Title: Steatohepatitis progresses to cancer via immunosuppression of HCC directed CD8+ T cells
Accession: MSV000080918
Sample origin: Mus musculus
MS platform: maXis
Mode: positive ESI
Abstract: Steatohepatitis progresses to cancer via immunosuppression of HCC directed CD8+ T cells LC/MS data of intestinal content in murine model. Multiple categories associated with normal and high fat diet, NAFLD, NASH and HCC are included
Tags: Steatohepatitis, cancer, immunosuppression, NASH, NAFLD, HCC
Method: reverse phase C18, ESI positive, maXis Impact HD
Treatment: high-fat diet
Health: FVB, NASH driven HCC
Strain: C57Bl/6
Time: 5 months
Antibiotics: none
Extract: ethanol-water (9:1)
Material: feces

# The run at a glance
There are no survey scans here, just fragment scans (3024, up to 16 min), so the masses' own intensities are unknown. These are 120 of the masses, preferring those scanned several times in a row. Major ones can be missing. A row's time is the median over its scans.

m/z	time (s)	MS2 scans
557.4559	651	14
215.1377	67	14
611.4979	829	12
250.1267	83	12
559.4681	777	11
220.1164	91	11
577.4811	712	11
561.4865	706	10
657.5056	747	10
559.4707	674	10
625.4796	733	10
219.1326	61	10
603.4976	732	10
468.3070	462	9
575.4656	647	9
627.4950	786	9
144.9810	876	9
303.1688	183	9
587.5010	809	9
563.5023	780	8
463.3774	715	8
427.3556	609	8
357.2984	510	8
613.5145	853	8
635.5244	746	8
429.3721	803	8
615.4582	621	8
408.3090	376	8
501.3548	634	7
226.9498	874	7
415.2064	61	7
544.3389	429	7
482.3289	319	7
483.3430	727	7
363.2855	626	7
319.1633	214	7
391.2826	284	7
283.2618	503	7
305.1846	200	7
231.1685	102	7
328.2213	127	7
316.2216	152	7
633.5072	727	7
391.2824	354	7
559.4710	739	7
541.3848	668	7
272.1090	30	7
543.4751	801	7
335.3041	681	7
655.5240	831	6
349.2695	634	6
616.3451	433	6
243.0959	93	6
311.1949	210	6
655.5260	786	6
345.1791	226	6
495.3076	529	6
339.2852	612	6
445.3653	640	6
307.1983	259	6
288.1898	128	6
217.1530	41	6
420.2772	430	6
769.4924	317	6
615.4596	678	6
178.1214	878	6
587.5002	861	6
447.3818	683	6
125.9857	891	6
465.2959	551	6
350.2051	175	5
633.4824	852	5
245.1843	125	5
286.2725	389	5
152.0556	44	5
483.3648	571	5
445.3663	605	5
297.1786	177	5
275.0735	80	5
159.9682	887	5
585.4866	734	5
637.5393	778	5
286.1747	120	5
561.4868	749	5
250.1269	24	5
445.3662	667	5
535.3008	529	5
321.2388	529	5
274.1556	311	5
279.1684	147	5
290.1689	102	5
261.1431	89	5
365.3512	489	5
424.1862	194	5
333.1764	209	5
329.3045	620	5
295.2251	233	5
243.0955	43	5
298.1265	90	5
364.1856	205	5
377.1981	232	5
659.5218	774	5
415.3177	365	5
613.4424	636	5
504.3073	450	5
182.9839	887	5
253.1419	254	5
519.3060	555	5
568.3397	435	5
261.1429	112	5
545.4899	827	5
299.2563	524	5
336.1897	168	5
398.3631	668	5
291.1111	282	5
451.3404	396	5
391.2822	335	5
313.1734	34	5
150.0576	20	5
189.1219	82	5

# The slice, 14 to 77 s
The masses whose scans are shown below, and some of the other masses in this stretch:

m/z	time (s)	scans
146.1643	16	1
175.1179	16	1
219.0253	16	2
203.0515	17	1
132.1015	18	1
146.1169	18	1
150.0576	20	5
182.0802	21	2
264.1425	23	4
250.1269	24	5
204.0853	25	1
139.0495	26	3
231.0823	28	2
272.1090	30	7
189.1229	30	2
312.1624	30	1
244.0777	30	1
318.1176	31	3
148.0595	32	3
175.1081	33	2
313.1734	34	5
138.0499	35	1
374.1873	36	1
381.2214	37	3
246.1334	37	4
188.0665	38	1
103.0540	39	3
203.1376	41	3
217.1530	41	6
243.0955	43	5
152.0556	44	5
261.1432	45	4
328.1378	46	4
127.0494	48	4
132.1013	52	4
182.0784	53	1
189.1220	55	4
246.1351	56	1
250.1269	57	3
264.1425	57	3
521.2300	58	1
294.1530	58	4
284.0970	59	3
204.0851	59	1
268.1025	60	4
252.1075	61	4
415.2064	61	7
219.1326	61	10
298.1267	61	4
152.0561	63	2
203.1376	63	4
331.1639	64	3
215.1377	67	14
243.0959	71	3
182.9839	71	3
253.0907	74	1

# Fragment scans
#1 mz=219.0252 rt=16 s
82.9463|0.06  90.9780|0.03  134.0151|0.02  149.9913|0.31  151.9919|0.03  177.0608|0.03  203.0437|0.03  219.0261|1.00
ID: Reads as inorganic or metal-containing ion. A better scan would help confirm this.

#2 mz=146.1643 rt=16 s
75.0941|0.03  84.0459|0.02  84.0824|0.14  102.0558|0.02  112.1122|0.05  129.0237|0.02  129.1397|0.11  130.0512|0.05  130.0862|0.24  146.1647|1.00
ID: Ion formula C7H20N3+; adduct and structure open.

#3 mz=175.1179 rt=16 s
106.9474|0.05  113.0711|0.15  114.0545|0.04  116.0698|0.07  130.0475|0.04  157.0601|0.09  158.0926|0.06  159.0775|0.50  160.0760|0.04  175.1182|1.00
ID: Ion formula C6H15N4O2+; adduct and structure open.

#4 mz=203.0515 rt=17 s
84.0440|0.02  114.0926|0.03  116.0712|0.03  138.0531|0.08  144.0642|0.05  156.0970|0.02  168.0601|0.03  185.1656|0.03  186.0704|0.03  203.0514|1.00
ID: Ion formula probably C6H12NaO6+. This spectrum alone may not be enough to confirm it.

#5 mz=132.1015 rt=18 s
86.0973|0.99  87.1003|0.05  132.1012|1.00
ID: Ion C6H14NO2+, likely [M+H]+ of C6H13NO2; structure open. Likely class: Carboxylic acids and derivatives.
Chance of each structure for C6H13NO2 [M+H]+: 2-(propylamino)propanoic acid, CCCNC(C)C(=O)O, p=0.05; Leucine, CC(C)CC(N)C(=O)O, p=0.05; other, p=0.90
Assigned peaks: m/z 86.0973 C5H12N+ (CH2O2 lost); m/z 132.1012 C6H14NO2+ (precursor)

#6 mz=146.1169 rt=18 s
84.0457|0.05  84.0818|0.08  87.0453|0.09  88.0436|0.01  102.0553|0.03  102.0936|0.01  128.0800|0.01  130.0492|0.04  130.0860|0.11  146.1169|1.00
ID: Ion formula C7H16NO2+; adduct and structure open. A better scan would help confirm this.

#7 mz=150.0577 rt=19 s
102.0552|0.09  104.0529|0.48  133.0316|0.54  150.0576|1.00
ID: Best structure, with high confidence: Methionine, CSCCC(N)C(=O)O (C5H11NO2S, [M+H]+). Likely class: Carboxylic acids and derivatives.
Chance of each structure for C5H11NO2S [M+H]+: Methionine, CSCCC(N)C(=O)O, p=0.91; other, p=0.09
Assigned peaks: m/z 102.0552 C4H8NO2+ (CH4S lost); m/z 104.0529 C4H10NS+ (CH2O2 lost); m/z 133.0316 C5H9O2S+ (NH3 lost); m/z 150.0576 C5H12NO2S+ (precursor)

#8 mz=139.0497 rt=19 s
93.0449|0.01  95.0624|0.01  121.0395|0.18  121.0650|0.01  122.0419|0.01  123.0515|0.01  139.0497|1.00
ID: [M+H]+ of C6H6N2O2, probably Urocanic acid, O=C(O)C=Cc1cnc[nH]1. Likely class: Azoles.
Chance of each structure for C6H6N2O2 [M+H]+: Urocanic acid, O=C(O)C=Cc1cnc[nH]1, p=0.79; other, p=0.21
Assigned peaks: m/z 93.0449 C5H5N2+ (CH2O2 lost); m/z 121.0395 C6H5N2O+ (H2O lost); m/z 139.0497 C6H7N2O2+ (precursor)

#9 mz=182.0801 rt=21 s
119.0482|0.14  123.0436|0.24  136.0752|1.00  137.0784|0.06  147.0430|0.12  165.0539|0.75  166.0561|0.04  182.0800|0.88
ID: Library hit: Tyrosine; C9H11NO3; [M+H]+; NC(Cc1ccc(O)cc1)C(=O)O. Belongs to Carboxylic acids and derivatives.
Assigned peaks: m/z 119.0482 C8H7O+ (CH5NO2 lost); m/z 123.0436 C7H7O2+ (C2H5NO lost); m/z 136.0752 C8H10NO+ (CH2O2 lost); m/z 147.0430 C9H7O2+ (H2O + NH3 lost); m/z 165.0539 C9H9O3+ (NH3 lost); m/z 182.0800 C9H12NO3+ (precursor)

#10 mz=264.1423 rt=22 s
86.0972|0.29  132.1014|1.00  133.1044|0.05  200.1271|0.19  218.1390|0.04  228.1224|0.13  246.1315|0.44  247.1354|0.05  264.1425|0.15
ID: Ion C11H22NO6+, likely [M+H]+ of C11H21NO6; structure open. Likely class: Carboxylic acids and derivatives.
Chance of each structure for C11H21NO6 [M+H]+: CC(C)CC(NCC(=O)C(O)C(O)CO)C(=O)O, p=0.08; CC(C)CC(NC1OC(CO)C(O)C1O)C(=O)O (in silico), p=0.03; CC(C)CC(NC(=O)CC(O)C(O)CO)C(=O)O (in silico), p=0.03; other, p=0.86
Assigned peaks: m/z 86.0972 C5H12N+; m/z 132.1014 C6H14NO2+; m/z 200.1271 C10H18NO3+ (CH2O2 + H2O lost); m/z 218.1390 C10H20NO4+ (CH2O2 lost); m/z 228.1224 C11H18NO4+ (2 H2O lost); m/z 246.1315 C11H20NO5+ (H2O lost); m/z 264.1425 C11H22NO6+ (precursor)

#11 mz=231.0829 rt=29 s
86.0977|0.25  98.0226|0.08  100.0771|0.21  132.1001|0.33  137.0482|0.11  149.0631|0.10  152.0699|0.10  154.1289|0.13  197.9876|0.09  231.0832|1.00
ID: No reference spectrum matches. Formula: undetermined.

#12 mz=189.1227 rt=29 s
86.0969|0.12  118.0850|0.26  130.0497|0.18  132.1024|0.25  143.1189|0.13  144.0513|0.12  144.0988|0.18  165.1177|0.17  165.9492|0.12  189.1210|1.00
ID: Ion C8H17N2O3+, likely [M+H]+ of C8H16N2O3; structure open.

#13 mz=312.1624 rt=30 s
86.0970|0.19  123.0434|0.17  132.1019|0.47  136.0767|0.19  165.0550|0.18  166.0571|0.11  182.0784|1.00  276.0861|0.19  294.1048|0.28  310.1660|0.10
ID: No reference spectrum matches. Ranked ion formulas (unconfirmed): C12H26NO8+ 0.08. Small ions: 86.0970 C5H12N+. Commonly read as 86.0970 (leucine or isoleucine immonium), though other structures fit.

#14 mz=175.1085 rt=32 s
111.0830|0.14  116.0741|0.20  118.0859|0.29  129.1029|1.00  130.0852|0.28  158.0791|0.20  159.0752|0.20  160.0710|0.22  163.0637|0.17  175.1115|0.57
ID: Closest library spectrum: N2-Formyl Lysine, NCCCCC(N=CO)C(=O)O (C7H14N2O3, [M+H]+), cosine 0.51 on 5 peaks; too weak to name it. Ranked ion formulas (unconfirmed): C7H15N2O3+ 0.51. If right, neutral C7H14N2O3, [M+H]+. Under C7H15N2O3+: peaks explained: 159.0752 C6H11N2O3+, 158.0791 C7H12NO3+, 130.0852 C6H12NO2+, 129.1029 C6H13N2O+, 118.0859 C5H12NO2+. Neutral losses: CH2O2 to 129.1029.

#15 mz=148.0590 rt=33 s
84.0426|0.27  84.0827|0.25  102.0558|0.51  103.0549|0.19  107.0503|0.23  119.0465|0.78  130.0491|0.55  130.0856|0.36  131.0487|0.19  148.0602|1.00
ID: Ion formula C5H10NO4+; adduct and structure open.

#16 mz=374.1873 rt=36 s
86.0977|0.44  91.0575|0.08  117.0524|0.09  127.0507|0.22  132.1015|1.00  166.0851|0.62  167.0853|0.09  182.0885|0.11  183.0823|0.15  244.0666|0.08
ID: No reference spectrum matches. Formula: undetermined.

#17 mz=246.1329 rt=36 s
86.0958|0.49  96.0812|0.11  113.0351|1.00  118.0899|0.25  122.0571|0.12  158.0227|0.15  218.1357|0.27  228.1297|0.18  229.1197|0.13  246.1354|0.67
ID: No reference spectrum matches. Formula: undetermined. Small ions: 96.0812 C6H10N+, 86.0958 C5H12N+. Commonly read as 86.0958 (leucine or isoleucine immonium), though other structures fit.

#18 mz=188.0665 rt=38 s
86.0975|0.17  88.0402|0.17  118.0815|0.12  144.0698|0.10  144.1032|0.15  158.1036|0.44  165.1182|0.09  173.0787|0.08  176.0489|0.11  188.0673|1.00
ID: Ion formula probably C9H11NNaO2+. This ion alone may not settle the call.

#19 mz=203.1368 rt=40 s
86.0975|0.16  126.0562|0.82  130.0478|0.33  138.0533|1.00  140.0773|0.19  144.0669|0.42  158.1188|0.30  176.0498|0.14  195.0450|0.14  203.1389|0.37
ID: Ion formula C9H19N2O3+; adduct and structure open. A better scan would help confirm this.

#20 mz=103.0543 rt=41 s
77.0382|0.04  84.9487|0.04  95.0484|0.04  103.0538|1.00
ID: Ion formula C8H7+; adduct and structure open. A better scan would help confirm this.

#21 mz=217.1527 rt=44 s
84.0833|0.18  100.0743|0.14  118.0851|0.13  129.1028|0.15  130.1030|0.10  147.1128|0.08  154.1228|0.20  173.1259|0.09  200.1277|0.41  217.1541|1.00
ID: Ion formula probably C10H21N2O3+.

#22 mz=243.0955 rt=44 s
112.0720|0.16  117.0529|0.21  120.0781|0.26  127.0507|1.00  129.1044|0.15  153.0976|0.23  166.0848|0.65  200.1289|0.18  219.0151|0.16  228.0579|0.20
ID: Ion C10H15N2O5+, likely [M+H]+ of C10H14N2O5; structure open. A better scan would help confirm this.
Chance of each structure for C10H14N2O5 [M+H]+: Thymidine, Cc1cn(C2CC(O)C(CO)O2)c(=O)[nH]c1=O, p=0.19; other, p=0.81
Assigned peaks: m/z 117.0529 C5H9O3+; m/z 127.0507 C5H7N2O2+; m/z 166.0848 C9H12NO2+ (CH3NO3 lost)

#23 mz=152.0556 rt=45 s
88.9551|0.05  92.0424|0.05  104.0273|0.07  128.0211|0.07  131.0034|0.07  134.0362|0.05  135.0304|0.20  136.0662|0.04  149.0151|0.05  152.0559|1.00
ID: Ion formula probably C5H6N5O+.

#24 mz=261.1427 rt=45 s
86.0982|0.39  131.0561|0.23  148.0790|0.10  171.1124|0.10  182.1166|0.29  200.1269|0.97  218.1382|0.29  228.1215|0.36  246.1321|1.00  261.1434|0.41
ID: Ion C11H21N2O5+, likely [M+H]+ of C11H20N2O5; structure open.

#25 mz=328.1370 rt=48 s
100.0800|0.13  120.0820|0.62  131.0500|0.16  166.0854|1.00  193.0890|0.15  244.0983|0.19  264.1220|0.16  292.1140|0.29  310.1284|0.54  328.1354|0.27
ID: Ion C15H22NO7+, likely [M+H]+ of C15H21NO7; structure open.

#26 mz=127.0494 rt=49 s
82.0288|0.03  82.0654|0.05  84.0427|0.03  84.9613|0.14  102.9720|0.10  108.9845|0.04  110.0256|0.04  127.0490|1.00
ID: Ion C5H7N2O2+, likely [M+H]+ of C5H6N2O2; structure open.

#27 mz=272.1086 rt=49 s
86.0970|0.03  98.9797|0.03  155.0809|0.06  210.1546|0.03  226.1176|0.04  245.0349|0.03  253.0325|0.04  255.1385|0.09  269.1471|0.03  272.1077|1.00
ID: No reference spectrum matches. Formula: undetermined. Small ions: 86.0970 C5H12N+. Commonly read as 86.0970 (leucine or isoleucine immonium), though other structures fit.

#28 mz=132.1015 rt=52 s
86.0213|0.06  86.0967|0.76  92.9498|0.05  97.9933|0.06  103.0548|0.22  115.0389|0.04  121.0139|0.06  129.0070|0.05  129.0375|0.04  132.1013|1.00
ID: Ion C6H14NO2+, likely [M+H]+ of C6H13NO2; structure open. Likely class: Carboxylic acids and derivatives.
Chance of each structure for C6H13NO2 [M+H]+: Leucine, CC(C)CC(N)C(=O)O, p=0.28; other, p=0.72
Assigned peaks: m/z 86.0967 C5H12N+ (CH2O2 lost); m/z 132.1013 C6H14NO2+ (precursor)

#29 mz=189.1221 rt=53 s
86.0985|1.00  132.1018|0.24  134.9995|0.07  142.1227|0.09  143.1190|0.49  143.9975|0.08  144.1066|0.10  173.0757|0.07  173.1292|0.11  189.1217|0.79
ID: Ion C8H17N2O3+, likely [M+H]+ of C8H16N2O3; structure open.

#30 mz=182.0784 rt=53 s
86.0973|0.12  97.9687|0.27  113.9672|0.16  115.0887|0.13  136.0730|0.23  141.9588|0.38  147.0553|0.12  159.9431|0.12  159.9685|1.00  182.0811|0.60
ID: Reads as inorganic or metal-containing ion. A better scan would help confirm this.

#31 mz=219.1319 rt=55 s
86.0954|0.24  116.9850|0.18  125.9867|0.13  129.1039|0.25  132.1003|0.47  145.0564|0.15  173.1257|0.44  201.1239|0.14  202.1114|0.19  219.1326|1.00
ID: Tentatively Serylleucine, CC(C)CC(NC(=O)C(N)CO)C(=O)O or a related isomer (C9H18N2O4, [M+H]+).

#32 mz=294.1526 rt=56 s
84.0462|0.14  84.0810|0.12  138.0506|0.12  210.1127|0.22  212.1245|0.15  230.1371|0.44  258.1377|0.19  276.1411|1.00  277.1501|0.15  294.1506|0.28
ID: Ion C12H24NO7+, likely [M+H]+ of C12H23NO7; structure open.
Chance of each structure for C12H23NO7 [M+H]+: CC(C)CC(NC(C=O)C(O)C(O)C(O)CO)C(=O)O, p=0.21; other, p=0.79
Assigned peaks: m/z 84.0810 C5H10N+; m/z 210.1127 C11H16NO3+; m/z 230.1371 C11H20NO4+ (CH2O2 + H2O lost); m/z 276.1411 C12H22NO6+ (H2O lost); m/z 294.1506 C12H24NO7+ (precursor)

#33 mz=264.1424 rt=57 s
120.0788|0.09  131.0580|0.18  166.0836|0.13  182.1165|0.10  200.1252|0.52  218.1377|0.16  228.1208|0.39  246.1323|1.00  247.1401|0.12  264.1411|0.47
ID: Ion C11H22NO6+, likely [M+H]+ of C11H21NO6; structure open. Likely class: Carboxylic acids and derivatives.
Chance of each structure for C11H21NO6 [M+H]+: CC(C)CC(NCC(=O)C(O)C(O)CO)C(=O)O, p=0.19; CC(C)CC(NCC1(O)OCC(O)C1O)C(=O)O (in silico), p=0.11; CCC(C)C(NCC(=O)C(O)C(O)CO)C(=O)O, p=0.04; other, p=0.66
Assigned peaks: m/z 120.0788 C8H10N+; m/z 182.1165 C10H16NO2+; m/z 218.1377 C10H20NO4+ (CH2O2 lost); m/z 228.1208 C11H18NO4+ (2 H2O lost); m/z 246.1323 C11H20NO5+ (H2O lost); m/z 264.1411 C11H22NO6+ (precursor)

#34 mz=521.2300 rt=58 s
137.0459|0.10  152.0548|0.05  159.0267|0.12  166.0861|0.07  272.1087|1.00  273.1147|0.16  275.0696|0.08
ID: [2M+Na]+ of C10H19NO6; best candidate, uncertain: CCOC1OC(CO)C(O)C(O)C1NC(C)=O. Likely class: Organooxygen compounds. This ion alone may not settle the call.
Assigned peaks: m/z 152.0548 C4H10NO5+; m/z 166.0861 C9H12NO2+; m/z 272.1087 C10H19NNaO6+

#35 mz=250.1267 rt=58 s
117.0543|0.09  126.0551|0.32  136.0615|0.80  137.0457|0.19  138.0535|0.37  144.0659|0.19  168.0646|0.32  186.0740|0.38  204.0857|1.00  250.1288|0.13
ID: Appears at about the same time as scan 34, and together they fit one molecule, C10H19NO6, as [2M+Na]+ there and [M+H]+ here. [M+H]+ of C10H19NO6; best candidate, uncertain: CCOC1OC(CO)C(O)C(O)C1NC(C)=O.
Chance of each structure for C10H19NO6 [M+H]+: CCOC1OC(CO)C(O)C(O)C1NC(C)=O, p=0.64; COC1OC(CO)C(O)C(OC)C1NC(C)=O, p=0.04; other, p=0.32
Assigned peaks: m/z 117.0543 C5H9O3+; m/z 126.0551 C6H8NO2+; m/z 138.0535 C7H8NO2+; m/z 144.0659 C6H10NO3+; m/z 168.0646 C8H10NO3+; m/z 186.0740 C8H12NO4+; m/z 204.0857 C8H14NO5+ (C2H6O lost); m/z 250.1288 C10H20NO6+ (precursor)

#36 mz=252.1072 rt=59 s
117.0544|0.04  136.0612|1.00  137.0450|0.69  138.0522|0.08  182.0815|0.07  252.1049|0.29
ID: [M+H]+ of C10H13N5O3; best candidate, uncertain: Deoxyadenosine, Nc1ncnc2c1ncn2C1CC(O)C(CO)O1. Likely class: Purine nucleosides.
Chance of each structure for C10H13N5O3 [M+H]+: Deoxyadenosine, Nc1ncnc2c1ncn2C1CC(O)C(CO)O1, p=0.66; other, p=0.34
Assigned peaks: m/z 117.0544 C5H9O3+; m/z 136.0612 C5H6N5+; m/z 137.0450 C5H5N4O+

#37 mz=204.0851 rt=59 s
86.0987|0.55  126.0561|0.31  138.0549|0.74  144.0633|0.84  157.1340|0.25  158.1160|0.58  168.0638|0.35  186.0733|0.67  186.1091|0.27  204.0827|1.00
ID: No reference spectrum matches. Formula: undetermined. Neutral losses: H2O to 186.0733, 2 H2O to 168.0638, C2H4O2 to 144.0633.

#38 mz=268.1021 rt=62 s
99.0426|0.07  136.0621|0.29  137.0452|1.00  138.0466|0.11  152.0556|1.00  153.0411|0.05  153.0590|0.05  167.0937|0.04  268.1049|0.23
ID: Ion C10H14N5O4+, likely [M+H]+ of C10H13N5O4; structure open. Likely class: Purine nucleosides.
Chance of each structure for C10H13N5O4 [M+H]+: 2'-Deoxyguanosine, N=c1nc(O)c2ncn(C3CC(O)C(CO)O3)c2[nH]1, p=0.14; other, p=0.86
Assigned peaks: m/z 136.0621 C5H6N5+; m/z 137.0452 C5H5N4O+; m/z 152.0556 C5H6N5O+; m/z 153.0411 C5H5N4O2+; m/z 268.1049 C10H14N5O4+ (precursor)

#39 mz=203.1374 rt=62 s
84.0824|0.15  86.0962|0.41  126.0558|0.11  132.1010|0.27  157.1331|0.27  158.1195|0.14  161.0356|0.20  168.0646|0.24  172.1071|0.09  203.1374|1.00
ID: Ion formula probably C9H19N2O3+.

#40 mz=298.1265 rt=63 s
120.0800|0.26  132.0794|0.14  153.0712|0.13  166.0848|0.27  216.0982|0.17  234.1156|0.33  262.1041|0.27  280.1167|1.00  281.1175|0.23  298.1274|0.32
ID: Ion C14H20NO6+, likely [M+H]+ of C14H19NO6; structure open.
Assigned peaks: m/z 120.0800 C8H10N+; m/z 132.0794 C9H10N+; m/z 166.0848 C9H12NO2+; m/z 262.1041 C14H16NO4+ (2 H2O lost); m/z 280.1167 C14H18NO5+ (H2O lost); m/z 298.1274 C14H20NO6+ (precursor)

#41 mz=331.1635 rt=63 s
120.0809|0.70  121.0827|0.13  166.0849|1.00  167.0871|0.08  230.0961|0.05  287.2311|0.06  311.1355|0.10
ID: Ion formula C18H23N2O4+; adduct and structure open. Likely class: Carboxylic acids and derivatives.
Assigned peaks: m/z 120.0809 C8H10N+; m/z 166.0849 C9H12NO2+; m/z 230.0961 C17H12N+

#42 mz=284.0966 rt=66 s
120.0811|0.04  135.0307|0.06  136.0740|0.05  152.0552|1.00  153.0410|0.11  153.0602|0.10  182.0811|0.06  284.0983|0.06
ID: Tentatively Guanosine, Nc1nc2c(ncn2C2OC(CO)C(O)C2O)c(=O)[nH]1 or a related isomer (C10H13N5O5, [M+H]+). Likely class: Purine nucleosides.
Assigned peaks: m/z 120.0811 C8H10N+; m/z 153.0410 C5H5N4O2+

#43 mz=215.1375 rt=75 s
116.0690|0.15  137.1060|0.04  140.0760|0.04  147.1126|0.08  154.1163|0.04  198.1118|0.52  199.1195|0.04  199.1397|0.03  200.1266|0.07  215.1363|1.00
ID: Ion C10H19N2O3+, likely [M+H]+ of C10H18N2O3; structure open.
Assigned peaks: m/z 116.0690 C5H10NO2+ (C5H9NO lost); m/z 137.1060 C8H13N2+ (C2H6O3 lost); m/z 147.1126 C6H15N2O2+ (C4H4O lost); m/z 198.1118 C10H16NO3+ (NH3 lost); m/z 215.1363 C10H19N2O3+ (precursor)

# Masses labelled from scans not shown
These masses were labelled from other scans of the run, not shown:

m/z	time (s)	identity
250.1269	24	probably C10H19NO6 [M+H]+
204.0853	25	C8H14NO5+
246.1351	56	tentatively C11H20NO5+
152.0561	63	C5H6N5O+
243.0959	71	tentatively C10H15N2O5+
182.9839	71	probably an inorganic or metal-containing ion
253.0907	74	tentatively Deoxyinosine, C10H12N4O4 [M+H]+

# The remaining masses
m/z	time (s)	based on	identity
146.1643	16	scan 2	probably C7H20N3+
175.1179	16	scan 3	probably C6H15N4O2+
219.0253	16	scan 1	probably an inorganic or metal-containing ion
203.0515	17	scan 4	tentatively C6H12NaO6+
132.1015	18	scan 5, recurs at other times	probably C6H13NO2 [M+H]+ (perhaps background, or a peak's tail)
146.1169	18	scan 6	probably C7H16NO2+
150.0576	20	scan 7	Methionine, C5H11NO2S [M+H]+
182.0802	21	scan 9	putatively Tyrosine, C9H11NO3 [M+H]+
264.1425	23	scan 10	probably C11H21NO6 [M+H]+
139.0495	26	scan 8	likely Urocanic acid, C6H6N2O2 [M+H]+
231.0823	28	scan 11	not assigned
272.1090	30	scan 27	not assigned
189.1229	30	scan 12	probably C8H16N2O3 [M+H]+
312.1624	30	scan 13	not assigned
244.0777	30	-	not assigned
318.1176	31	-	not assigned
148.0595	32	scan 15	probably C5H10NO4+
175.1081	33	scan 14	not assigned
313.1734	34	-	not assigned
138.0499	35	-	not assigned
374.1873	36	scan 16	not assigned
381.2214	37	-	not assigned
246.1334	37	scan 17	not assigned
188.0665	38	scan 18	tentatively C9H11NNaO2+
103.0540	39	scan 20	probably C8H7+
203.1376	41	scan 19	probably C9H19N2O3+
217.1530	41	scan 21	tentatively C10H21N2O3+
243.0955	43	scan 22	probably C10H14N2O5 [M+H]+
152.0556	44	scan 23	tentatively C5H6N5O+
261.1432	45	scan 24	probably C11H20N2O5 [M+H]+
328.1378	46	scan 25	probably C15H21NO7 [M+H]+
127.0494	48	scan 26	probably C5H6N2O2 [M+H]+
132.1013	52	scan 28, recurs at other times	probably C6H13NO2 [M+H]+ (perhaps background, or a peak's tail)
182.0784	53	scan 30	probably an inorganic or metal-containing ion
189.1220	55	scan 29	probably C8H16N2O3 [M+H]+
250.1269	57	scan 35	tentatively CCOC1OC(CO)C(O)C(O)C1NC(C)=O, C10H19NO6 [M+H]+
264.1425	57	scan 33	probably C11H21NO6 [M+H]+
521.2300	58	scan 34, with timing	probably [2M+Na]+ of the molecule that gives 250.1269 (tentatively CCOC1OC(CO)C(O)C(O)C1NC(C)=O)
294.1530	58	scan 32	probably C12H23NO7 [M+H]+
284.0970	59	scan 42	tentatively Guanosine or an isomer, C10H13N5O5 [M+H]+
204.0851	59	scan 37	not assigned
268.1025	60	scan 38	probably C10H13N5O4 [M+H]+
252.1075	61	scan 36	tentatively Deoxyadenosine, C10H13N5O3 [M+H]+
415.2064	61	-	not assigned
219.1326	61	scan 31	tentatively Serylleucine or an isomer, C9H18N2O4 [M+H]+
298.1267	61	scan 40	probably C14H19NO6 [M+H]+
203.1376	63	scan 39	tentatively C9H19N2O3+
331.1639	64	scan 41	C18H23N2O4+
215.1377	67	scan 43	probably C10H18N2O3 [M+H]+

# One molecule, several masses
- At 57 s, 2 masses probably come from one molecule, tentatively CCOC1OC(CO)C(O)C(O)C1NC(C)=O (C10H19NO6): 250.1269 [M+H]+ and 521.2300 [2M+Na]+.